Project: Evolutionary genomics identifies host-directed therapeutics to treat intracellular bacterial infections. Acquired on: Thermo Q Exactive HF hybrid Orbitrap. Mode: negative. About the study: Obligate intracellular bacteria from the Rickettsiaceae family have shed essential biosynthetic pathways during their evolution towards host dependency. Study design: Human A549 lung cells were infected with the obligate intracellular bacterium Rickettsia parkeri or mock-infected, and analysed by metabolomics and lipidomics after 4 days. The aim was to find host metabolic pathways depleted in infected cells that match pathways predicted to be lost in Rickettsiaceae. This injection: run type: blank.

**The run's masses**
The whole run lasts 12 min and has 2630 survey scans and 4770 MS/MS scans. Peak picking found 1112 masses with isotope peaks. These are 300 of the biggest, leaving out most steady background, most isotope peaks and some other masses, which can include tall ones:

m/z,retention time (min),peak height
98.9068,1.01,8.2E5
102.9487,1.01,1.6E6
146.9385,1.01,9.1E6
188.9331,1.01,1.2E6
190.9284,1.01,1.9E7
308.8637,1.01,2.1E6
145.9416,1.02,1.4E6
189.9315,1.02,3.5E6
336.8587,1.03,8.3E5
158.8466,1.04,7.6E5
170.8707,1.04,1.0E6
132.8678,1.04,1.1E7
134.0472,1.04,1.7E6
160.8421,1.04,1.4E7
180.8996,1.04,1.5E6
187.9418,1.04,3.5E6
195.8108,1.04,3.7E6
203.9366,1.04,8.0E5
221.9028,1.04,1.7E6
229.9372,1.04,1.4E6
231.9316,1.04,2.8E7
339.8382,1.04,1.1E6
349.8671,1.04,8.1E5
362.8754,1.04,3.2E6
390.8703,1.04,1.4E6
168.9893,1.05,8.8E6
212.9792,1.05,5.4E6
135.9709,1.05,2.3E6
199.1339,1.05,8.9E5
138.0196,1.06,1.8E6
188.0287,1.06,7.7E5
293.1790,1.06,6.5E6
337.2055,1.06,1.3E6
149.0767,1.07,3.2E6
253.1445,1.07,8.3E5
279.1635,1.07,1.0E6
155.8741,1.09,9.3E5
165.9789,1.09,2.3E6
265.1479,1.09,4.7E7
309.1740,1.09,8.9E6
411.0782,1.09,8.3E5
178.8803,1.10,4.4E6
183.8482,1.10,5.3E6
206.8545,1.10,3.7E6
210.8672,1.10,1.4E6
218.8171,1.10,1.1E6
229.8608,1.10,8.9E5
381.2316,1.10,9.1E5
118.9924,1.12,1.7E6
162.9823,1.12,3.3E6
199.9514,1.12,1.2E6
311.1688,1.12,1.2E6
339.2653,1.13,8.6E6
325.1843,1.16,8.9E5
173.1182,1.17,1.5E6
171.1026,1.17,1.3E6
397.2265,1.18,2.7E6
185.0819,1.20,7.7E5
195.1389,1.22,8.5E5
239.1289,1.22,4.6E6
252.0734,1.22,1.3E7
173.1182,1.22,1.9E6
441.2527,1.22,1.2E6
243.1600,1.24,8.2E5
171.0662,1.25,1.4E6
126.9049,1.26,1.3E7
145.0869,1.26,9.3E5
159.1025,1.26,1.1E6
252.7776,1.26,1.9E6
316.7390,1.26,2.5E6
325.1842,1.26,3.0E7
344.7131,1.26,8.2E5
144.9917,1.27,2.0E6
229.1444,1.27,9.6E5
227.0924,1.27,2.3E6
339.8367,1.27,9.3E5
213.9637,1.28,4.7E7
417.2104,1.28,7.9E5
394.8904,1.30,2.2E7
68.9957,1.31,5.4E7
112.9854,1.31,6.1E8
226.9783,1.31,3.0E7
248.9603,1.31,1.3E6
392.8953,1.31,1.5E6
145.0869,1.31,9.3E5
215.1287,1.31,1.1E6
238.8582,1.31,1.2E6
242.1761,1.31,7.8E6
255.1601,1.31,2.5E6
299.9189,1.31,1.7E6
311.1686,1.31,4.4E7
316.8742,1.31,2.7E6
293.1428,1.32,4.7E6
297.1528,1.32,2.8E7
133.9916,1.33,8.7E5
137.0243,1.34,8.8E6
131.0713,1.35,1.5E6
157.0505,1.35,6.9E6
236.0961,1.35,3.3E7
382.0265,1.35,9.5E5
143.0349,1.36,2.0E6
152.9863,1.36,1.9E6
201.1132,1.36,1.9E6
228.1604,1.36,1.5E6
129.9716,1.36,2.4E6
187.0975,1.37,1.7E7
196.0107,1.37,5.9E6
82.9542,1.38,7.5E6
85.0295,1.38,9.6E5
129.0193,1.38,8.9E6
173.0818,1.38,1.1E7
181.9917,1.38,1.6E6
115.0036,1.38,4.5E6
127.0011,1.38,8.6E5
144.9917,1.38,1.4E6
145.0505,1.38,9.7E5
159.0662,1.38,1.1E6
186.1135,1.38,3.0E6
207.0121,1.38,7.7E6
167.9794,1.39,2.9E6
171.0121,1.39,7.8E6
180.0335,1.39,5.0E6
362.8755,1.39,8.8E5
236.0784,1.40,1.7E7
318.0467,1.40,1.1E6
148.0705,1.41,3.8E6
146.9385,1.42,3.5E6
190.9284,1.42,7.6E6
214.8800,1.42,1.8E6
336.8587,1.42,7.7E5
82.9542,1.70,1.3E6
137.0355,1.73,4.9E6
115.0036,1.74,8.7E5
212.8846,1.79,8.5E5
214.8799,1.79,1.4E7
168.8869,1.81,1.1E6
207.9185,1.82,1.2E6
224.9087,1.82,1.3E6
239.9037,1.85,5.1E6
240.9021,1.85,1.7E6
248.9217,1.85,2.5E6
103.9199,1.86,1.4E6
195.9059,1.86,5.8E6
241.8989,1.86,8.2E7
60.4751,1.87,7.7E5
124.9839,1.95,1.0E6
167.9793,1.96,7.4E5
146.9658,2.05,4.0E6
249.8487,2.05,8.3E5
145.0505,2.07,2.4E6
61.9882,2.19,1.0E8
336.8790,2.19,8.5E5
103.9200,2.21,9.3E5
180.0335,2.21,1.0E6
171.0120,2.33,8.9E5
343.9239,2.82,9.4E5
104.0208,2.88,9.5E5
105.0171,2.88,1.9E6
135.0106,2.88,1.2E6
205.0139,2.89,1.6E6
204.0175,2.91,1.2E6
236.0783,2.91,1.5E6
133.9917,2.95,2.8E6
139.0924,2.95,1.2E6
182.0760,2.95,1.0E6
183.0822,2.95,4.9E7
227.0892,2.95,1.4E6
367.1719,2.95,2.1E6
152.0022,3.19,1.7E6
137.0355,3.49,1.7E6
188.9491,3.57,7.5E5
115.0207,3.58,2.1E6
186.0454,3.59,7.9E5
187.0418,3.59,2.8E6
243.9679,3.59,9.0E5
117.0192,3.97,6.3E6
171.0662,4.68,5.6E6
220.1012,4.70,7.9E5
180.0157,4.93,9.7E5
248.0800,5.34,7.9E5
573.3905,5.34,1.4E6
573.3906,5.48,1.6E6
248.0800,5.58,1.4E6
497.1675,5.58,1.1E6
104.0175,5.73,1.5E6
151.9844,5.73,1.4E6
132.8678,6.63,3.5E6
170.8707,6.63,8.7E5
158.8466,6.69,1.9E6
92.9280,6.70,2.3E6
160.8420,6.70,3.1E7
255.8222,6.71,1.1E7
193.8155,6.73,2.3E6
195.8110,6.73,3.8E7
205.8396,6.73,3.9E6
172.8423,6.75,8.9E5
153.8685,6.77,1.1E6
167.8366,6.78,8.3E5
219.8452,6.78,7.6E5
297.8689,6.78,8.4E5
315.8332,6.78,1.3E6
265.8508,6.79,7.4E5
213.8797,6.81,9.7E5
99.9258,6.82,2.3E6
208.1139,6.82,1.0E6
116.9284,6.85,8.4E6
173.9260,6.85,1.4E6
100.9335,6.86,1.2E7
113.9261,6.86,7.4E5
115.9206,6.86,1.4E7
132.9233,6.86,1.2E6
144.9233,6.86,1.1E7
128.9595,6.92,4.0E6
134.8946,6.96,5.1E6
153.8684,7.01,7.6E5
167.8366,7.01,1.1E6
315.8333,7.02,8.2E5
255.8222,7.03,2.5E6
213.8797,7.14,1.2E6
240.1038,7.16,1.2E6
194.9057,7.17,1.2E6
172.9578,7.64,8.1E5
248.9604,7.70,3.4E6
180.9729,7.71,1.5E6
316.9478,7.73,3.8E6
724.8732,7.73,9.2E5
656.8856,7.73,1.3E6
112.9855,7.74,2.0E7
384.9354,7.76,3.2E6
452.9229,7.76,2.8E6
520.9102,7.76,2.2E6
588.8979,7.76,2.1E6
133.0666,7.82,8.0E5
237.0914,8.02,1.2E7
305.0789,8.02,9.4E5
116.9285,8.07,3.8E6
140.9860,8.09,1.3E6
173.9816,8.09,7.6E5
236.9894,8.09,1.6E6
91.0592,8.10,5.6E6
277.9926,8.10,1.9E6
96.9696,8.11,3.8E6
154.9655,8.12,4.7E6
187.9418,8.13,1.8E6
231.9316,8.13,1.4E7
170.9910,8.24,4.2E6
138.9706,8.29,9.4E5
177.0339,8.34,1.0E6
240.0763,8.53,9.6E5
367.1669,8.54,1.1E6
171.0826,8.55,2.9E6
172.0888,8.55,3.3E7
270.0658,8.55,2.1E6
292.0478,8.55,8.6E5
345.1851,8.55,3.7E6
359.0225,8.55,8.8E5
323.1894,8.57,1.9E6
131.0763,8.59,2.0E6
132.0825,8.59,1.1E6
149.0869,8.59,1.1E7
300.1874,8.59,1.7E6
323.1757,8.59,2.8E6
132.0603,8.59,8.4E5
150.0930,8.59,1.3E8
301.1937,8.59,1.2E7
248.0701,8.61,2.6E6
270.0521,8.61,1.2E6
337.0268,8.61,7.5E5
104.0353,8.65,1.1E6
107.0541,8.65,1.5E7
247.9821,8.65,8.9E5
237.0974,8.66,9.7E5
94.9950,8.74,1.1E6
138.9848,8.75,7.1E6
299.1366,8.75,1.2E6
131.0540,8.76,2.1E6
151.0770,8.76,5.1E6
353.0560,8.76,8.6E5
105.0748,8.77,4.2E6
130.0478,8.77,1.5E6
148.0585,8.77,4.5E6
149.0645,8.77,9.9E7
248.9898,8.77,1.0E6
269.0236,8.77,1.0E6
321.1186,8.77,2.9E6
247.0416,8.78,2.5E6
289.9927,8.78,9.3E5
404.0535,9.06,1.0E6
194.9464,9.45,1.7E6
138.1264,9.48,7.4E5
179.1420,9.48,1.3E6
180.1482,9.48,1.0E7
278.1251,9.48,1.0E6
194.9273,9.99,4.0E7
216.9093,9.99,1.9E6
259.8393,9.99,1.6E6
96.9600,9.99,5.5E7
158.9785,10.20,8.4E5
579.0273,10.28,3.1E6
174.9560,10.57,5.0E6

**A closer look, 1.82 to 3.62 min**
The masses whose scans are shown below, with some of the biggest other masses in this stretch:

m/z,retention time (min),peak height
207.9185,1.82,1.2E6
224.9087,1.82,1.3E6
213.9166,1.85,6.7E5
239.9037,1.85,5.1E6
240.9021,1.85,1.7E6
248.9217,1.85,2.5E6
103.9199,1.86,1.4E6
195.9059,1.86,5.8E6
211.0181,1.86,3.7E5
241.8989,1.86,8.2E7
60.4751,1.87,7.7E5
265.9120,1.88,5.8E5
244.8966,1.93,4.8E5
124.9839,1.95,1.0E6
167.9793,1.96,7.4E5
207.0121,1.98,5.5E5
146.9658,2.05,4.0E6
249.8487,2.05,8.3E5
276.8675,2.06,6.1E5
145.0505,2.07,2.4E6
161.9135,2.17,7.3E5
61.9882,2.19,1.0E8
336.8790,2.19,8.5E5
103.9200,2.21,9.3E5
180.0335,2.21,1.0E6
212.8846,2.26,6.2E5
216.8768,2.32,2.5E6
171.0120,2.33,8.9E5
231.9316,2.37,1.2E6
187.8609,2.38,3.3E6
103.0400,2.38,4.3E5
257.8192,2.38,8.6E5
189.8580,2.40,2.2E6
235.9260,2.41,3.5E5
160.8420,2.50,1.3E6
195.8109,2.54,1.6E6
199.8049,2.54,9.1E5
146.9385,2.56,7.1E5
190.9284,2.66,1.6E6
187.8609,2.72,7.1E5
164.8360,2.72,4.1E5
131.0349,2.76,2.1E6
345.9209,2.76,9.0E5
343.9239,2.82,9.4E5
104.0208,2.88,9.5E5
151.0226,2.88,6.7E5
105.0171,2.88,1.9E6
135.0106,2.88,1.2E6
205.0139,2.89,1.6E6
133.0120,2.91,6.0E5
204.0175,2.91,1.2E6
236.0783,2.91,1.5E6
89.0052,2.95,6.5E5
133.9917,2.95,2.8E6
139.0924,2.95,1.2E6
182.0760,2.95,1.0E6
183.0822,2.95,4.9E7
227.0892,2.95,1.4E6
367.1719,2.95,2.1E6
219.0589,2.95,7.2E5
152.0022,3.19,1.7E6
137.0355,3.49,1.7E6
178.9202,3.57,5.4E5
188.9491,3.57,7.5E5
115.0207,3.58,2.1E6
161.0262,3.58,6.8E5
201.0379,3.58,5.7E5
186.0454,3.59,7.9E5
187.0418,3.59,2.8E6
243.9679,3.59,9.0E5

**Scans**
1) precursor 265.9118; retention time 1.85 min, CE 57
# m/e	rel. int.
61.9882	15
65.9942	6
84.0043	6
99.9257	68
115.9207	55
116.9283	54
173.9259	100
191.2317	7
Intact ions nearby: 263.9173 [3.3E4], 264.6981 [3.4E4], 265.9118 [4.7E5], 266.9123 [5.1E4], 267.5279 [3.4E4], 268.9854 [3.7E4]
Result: Reads as inorganic or metal-containing ion. Confidence 0.80.

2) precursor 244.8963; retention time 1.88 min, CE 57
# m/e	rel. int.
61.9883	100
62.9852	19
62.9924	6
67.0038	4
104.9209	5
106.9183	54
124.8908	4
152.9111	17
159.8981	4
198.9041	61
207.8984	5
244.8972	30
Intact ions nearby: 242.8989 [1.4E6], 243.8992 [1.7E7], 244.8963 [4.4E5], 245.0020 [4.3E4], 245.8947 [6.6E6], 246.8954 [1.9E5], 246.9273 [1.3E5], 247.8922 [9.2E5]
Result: Reads as inorganic or metal-containing ion. Confidence 0.80.

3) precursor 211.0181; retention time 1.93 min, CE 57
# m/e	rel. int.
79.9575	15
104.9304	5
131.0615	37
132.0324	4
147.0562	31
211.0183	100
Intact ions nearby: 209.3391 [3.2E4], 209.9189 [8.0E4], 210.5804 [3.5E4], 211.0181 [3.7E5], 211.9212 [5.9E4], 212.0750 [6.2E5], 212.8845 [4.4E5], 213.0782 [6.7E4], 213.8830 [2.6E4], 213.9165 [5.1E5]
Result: Likely formula C8H8N2O3S ([M-H]-, ion C8H7N2O3S-). Confidence 0.94.
Fragment ions:
- 131.0615 C8H7N2-
- 132.0324 C7H4N2O-•
- 147.0562 C8H7N2O-
- 211.0183 precursor
Possible structures for C8H8N2O3S [M-H]- (probability):
- 6-methyl-1H-benzimidazole-2-sulfonic acid, Cc1ccc2nc(S(=O)(=O)O)[nH]c2c1: 6%
- 4-methyl-1H-benzimidazole-2-sulfonic acid, Cc1cccc2[nH]c(S(=O)(=O)O)nc12: 6%
- 2-methyl-3H-benzimidazole-5-sulfonic acid, Cc1nc2ccc(S(=O)(=O)O)cc2[nH]1: 4%
- none of these: 84%

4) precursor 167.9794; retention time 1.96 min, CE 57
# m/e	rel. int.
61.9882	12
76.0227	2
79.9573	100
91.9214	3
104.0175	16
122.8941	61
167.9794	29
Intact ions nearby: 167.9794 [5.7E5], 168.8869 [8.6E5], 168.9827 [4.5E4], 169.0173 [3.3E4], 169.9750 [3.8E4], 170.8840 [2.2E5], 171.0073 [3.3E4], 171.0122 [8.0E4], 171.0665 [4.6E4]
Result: Reads as inorganic or metal-containing ion. Confidence 0.80.

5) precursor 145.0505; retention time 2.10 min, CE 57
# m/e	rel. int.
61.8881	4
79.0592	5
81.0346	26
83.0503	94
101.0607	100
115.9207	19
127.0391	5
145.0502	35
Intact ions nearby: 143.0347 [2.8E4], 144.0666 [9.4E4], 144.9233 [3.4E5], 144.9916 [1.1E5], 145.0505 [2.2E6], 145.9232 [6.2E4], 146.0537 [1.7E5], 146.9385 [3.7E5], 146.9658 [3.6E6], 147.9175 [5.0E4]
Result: Composition C6H9O4-; not identified further. Confidence 1.00. Likely class: Fatty Acyls.
Fragment ions:
- 81.0346 C5H5O-
- 83.0503 C5H7O-
- 101.0607 C5H9O2-
- 127.0391 C6H7O3-
- 145.0502 precursor

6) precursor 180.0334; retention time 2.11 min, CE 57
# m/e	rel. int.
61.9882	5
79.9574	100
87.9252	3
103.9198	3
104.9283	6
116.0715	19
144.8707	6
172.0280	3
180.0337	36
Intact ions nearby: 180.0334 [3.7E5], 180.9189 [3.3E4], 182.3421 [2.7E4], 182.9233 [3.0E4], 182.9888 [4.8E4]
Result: Likely formula C5H11NO4S ([M-H]-, ion C5H10NO4S-). Confidence 0.98.
Fragment ions:
- 116.0715 C5H10NO2-
- 180.0337 precursor
Possible structures for C5H11NO4S [M-H]- (probability):
- CC(C)C(N)C(=O)S(=O)(=O)O (in silico): 14%
- diethylamino(oxo)methanesulfonic acid, CCN(CC)C(=O)S(=O)(=O)O: 13%
- Acamprosate, CC(=O)NCCCS(=O)(=O)O: 4%
- none of these: 69%

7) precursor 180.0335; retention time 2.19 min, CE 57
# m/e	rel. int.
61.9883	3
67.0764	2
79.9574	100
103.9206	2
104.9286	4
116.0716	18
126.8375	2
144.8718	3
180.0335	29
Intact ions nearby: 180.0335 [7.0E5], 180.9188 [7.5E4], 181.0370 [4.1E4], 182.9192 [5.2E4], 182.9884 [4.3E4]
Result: Likely formula C5H11NO4S ([M-H]-, ion C5H10NO4S-). Confidence 0.99.
Fragment ions:
- 116.0716 C5H10NO2-
- 180.0335 precursor
Possible structures for C5H11NO4S [M-H]- (probability):
- CC(C)C(N)C(=O)S(=O)(=O)O (in silico): 14%
- diethylamino(oxo)methanesulfonic acid, CCN(CC)C(=O)S(=O)(=O)O: 13%
- Acamprosate, CC(=O)NCCCS(=O)(=O)O: 4%
- none of these: 69%

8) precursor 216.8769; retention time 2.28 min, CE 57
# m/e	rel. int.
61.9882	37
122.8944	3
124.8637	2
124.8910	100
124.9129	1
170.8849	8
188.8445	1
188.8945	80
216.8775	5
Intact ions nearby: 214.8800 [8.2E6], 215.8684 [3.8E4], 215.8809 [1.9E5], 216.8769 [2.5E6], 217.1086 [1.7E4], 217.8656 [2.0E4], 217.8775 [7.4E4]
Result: Reads as inorganic or metal-containing ion. Confidence 0.80.

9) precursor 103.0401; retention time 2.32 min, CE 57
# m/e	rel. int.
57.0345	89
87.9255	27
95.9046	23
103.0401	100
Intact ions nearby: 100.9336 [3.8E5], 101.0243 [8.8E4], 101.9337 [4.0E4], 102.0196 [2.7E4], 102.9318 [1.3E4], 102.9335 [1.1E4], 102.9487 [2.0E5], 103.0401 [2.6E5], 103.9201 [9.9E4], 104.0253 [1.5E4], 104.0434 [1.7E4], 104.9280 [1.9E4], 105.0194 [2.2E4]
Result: Composition C4H7O3-; not identified further. Confidence 1.00.
Fragment ions:
- 57.0345 C3H5O-
- 103.0401 precursor

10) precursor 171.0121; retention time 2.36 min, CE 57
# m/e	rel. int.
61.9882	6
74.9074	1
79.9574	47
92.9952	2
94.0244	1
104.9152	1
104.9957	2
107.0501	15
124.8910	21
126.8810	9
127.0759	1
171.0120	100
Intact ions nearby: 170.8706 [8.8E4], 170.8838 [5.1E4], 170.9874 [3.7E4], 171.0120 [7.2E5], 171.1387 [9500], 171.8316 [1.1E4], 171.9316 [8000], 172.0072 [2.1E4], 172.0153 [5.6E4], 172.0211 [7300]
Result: Composition C7H7O3S-; not identified further. Confidence 1.00. Likely class: Benzene and substituted derivatives.
Fragment ions:
- 107.0501 C7H7O-
- 171.0120 precursor

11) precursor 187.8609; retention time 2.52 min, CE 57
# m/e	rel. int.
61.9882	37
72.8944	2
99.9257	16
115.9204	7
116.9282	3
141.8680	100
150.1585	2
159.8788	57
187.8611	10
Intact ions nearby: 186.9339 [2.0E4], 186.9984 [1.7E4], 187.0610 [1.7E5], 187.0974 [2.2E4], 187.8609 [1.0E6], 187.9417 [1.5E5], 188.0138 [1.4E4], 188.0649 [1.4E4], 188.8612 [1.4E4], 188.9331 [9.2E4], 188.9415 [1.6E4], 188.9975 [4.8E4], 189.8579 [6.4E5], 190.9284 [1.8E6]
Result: Reads as inorganic or metal-containing ion. Confidence 0.80.

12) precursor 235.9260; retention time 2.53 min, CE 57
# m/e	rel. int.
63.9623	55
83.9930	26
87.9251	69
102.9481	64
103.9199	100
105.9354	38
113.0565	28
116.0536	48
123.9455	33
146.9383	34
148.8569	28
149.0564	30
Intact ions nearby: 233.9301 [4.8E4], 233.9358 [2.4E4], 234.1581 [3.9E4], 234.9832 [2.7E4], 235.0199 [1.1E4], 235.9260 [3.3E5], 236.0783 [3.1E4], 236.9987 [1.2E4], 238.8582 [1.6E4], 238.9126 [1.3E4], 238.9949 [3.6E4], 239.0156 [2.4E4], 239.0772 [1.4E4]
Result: Reads as inorganic or metal-containing ion. Confidence 0.80.

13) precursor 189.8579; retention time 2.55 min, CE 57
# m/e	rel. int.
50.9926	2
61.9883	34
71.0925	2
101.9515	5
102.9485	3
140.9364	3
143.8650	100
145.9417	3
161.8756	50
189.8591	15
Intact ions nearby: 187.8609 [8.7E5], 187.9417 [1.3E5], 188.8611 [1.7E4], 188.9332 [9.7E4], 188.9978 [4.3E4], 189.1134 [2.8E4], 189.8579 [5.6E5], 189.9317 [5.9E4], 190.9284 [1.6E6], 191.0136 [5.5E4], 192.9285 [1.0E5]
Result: Reads as inorganic or metal-containing ion. A better scan would help confirm this. Confidence 0.78.

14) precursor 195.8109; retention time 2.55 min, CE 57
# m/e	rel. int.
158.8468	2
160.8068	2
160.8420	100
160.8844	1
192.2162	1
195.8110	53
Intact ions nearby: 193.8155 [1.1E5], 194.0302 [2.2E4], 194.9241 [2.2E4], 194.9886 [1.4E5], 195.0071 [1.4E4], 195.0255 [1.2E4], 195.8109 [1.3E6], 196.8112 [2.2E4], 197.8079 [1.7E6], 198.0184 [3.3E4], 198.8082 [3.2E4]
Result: Reads as inorganic or metal-containing ion. Confidence 0.80.

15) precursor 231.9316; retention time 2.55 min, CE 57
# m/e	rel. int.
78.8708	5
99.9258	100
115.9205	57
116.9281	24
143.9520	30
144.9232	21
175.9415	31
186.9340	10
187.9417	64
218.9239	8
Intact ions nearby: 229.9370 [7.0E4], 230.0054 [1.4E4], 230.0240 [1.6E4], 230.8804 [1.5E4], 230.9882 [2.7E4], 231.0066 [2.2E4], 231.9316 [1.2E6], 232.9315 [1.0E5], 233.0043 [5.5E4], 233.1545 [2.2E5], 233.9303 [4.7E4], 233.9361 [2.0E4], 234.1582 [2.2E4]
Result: Reads as inorganic or metal-containing ion. Confidence 0.80.

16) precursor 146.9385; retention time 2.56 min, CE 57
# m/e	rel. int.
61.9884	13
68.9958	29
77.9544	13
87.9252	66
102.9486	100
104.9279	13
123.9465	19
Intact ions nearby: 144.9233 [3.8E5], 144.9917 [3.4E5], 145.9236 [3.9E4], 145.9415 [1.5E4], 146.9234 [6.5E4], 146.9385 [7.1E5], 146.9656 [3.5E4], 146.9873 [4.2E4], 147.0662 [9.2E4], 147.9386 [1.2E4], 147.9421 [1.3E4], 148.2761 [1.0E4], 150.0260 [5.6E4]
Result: Reads as inorganic or metal-containing ion. Confidence 0.80.

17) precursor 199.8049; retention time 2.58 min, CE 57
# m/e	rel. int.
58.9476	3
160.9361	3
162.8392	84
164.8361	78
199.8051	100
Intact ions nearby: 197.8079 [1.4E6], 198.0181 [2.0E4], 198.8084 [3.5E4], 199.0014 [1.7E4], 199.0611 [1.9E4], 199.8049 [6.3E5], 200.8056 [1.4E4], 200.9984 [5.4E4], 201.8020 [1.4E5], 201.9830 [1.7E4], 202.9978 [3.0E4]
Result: Reads as inorganic or metal-containing ion. Confidence 0.65.

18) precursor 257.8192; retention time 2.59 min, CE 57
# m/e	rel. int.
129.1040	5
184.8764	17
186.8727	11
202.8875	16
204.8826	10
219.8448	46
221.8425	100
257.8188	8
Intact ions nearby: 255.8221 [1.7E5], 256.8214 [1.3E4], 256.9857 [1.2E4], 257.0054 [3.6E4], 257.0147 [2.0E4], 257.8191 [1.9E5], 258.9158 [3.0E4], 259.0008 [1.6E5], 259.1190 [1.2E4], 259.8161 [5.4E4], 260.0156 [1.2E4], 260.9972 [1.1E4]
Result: Reads as inorganic or metal-containing ion. Confidence 0.80.

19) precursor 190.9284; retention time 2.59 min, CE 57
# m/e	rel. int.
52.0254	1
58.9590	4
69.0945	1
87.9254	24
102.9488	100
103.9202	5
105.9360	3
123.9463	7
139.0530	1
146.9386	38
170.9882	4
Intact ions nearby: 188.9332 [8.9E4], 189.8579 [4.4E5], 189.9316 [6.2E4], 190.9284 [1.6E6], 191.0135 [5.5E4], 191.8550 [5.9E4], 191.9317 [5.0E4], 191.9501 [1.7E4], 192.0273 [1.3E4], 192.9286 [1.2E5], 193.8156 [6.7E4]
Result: Reads as inorganic or metal-containing ion. Confidence 0.80.

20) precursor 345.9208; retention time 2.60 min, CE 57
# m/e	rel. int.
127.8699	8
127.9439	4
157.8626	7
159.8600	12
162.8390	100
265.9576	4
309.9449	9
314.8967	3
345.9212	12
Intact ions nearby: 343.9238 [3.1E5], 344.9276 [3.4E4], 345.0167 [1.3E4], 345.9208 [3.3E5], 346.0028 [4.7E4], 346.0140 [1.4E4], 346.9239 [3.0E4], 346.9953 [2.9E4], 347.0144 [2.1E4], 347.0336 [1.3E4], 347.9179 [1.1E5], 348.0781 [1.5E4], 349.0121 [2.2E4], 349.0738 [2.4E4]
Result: Reads as inorganic or metal-containing ion. Confidence 0.80.

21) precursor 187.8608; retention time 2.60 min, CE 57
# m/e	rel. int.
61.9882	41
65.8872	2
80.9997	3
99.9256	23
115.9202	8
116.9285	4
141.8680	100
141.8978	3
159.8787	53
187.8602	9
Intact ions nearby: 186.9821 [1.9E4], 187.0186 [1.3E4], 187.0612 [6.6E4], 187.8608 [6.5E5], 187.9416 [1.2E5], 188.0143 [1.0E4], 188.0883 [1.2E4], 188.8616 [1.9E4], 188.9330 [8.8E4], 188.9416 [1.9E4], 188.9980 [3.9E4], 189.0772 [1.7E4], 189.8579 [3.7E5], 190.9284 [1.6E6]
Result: Reads as inorganic or metal-containing ion. Confidence 0.80.

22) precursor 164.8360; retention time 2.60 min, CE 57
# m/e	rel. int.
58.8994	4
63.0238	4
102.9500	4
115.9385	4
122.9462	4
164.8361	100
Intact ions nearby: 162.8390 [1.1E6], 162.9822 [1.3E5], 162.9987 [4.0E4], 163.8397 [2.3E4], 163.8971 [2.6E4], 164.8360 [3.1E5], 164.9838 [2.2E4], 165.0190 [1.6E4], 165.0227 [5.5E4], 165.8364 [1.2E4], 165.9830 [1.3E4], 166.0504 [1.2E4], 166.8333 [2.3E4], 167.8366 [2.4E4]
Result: Reads as inorganic or metal-containing ion. Confidence 0.65.

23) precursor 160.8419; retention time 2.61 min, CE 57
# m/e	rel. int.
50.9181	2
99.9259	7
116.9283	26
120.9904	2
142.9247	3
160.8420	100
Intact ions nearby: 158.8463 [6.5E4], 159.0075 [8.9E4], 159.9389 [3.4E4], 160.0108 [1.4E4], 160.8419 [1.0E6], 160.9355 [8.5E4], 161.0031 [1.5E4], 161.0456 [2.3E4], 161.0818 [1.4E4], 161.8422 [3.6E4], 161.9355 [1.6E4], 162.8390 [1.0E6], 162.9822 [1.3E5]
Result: Reads as inorganic or metal-containing ion. A better scan would help confirm this. Confidence 0.78.

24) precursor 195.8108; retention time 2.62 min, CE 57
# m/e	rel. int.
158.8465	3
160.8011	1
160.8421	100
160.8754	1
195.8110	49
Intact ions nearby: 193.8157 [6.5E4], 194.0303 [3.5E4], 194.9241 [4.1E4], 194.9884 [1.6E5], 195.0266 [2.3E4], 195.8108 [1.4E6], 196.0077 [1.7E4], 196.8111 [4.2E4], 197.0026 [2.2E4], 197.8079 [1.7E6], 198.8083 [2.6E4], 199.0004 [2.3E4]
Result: Reads as inorganic or metal-containing ion. A better scan would help confirm this. Confidence 0.78.

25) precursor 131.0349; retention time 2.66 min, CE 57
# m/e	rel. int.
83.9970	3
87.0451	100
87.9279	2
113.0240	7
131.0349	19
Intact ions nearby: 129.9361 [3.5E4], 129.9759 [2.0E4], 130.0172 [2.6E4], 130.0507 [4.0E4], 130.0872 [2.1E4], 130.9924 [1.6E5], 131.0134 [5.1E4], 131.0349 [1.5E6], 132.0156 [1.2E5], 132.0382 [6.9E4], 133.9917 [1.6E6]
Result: Likely formula C5H8O4 ([M-H]-, ion C5H7O4-). Confidence 0.99.
Fragment ions:
- 87.0451 C4H7O2-
- 113.0240 C5H5O3-
- 131.0349 precursor
Possible structures for C5H8O4 [M-H]- (probability):
- Glutaric acid, O=C(O)CCCC(=O)O: 34%
- 2-hydroxy-2-methyl-3-oxobutanoic acid, CC(=O)C(C)(O)C(=O)O: 7%
- none of these: 59%

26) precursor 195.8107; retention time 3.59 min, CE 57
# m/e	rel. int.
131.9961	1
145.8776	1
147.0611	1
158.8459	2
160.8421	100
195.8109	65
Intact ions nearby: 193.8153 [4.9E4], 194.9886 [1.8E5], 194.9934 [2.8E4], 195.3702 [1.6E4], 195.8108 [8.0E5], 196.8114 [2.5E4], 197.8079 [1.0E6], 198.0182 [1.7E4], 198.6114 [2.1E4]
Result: Reads as inorganic or metal-containing ion. Confidence 0.65.

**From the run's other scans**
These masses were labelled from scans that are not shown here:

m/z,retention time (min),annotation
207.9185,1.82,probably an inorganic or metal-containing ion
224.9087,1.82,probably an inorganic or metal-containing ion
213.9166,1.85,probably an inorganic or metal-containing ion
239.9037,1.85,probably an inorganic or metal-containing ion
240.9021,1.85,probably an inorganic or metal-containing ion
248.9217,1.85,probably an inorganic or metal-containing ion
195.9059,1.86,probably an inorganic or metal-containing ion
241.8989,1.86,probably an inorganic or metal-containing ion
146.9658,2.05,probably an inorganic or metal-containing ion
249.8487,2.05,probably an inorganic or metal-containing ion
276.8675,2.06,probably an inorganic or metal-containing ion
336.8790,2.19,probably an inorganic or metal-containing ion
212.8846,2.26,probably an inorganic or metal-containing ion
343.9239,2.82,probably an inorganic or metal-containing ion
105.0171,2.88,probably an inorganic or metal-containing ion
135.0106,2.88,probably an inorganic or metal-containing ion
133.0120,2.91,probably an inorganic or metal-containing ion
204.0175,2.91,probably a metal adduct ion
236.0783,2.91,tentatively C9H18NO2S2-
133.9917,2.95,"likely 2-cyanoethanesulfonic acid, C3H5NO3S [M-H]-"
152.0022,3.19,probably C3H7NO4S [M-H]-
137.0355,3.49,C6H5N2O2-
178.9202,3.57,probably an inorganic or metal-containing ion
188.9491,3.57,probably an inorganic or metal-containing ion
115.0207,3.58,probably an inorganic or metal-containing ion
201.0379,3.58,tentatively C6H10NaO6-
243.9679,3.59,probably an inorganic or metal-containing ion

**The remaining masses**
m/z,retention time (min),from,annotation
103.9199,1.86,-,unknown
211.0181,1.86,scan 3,probably C8H8N2O3S [M-H]-
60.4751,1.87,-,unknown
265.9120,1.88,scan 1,probably an inorganic or metal-containing ion
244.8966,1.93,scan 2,probably an inorganic or metal-containing ion
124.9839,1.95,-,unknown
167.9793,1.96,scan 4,probably an inorganic or metal-containing ion
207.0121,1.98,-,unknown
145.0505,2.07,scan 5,C6H9O4-
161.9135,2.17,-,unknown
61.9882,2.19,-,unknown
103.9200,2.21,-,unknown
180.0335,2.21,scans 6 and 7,probably C5H11NO4S [M-H]-
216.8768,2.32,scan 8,probably an inorganic or metal-containing ion
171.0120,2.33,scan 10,C7H7O3S-
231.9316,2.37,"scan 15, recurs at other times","probably an inorganic or metal-containing ion (perhaps background, or a peak's tail)"
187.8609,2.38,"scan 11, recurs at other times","probably an inorganic or metal-containing ion (perhaps background, or a peak's tail)"
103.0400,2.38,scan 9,C4H7O3-
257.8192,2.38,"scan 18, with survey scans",probably an isotope peak of 255.8222
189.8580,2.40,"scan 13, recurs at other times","probably an inorganic or metal-containing ion (perhaps background, or a peak's tail)"
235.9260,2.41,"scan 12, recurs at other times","probably an inorganic or metal-containing ion (perhaps background, or a peak's tail)"
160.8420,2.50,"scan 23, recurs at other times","probably an inorganic or metal-containing ion (perhaps background, or a peak's tail)"
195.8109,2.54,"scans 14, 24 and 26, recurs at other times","probably an inorganic or metal-containing ion (perhaps background, or a peak's tail)"
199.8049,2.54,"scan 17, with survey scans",probably an isotope peak of 197.8079
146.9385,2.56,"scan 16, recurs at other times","probably an inorganic or metal-containing ion (perhaps background, or a peak's tail)"
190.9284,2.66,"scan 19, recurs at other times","probably an inorganic or metal-containing ion (perhaps background, or a peak's tail)"
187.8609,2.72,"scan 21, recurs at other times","probably an inorganic or metal-containing ion (perhaps background, or a peak's tail)"
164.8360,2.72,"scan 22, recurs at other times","probably an inorganic or metal-containing ion (perhaps background, or a peak's tail)"
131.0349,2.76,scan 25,probably C5H8O4 [M-H]-
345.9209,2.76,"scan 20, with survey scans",probably an isotope peak of 343.9239
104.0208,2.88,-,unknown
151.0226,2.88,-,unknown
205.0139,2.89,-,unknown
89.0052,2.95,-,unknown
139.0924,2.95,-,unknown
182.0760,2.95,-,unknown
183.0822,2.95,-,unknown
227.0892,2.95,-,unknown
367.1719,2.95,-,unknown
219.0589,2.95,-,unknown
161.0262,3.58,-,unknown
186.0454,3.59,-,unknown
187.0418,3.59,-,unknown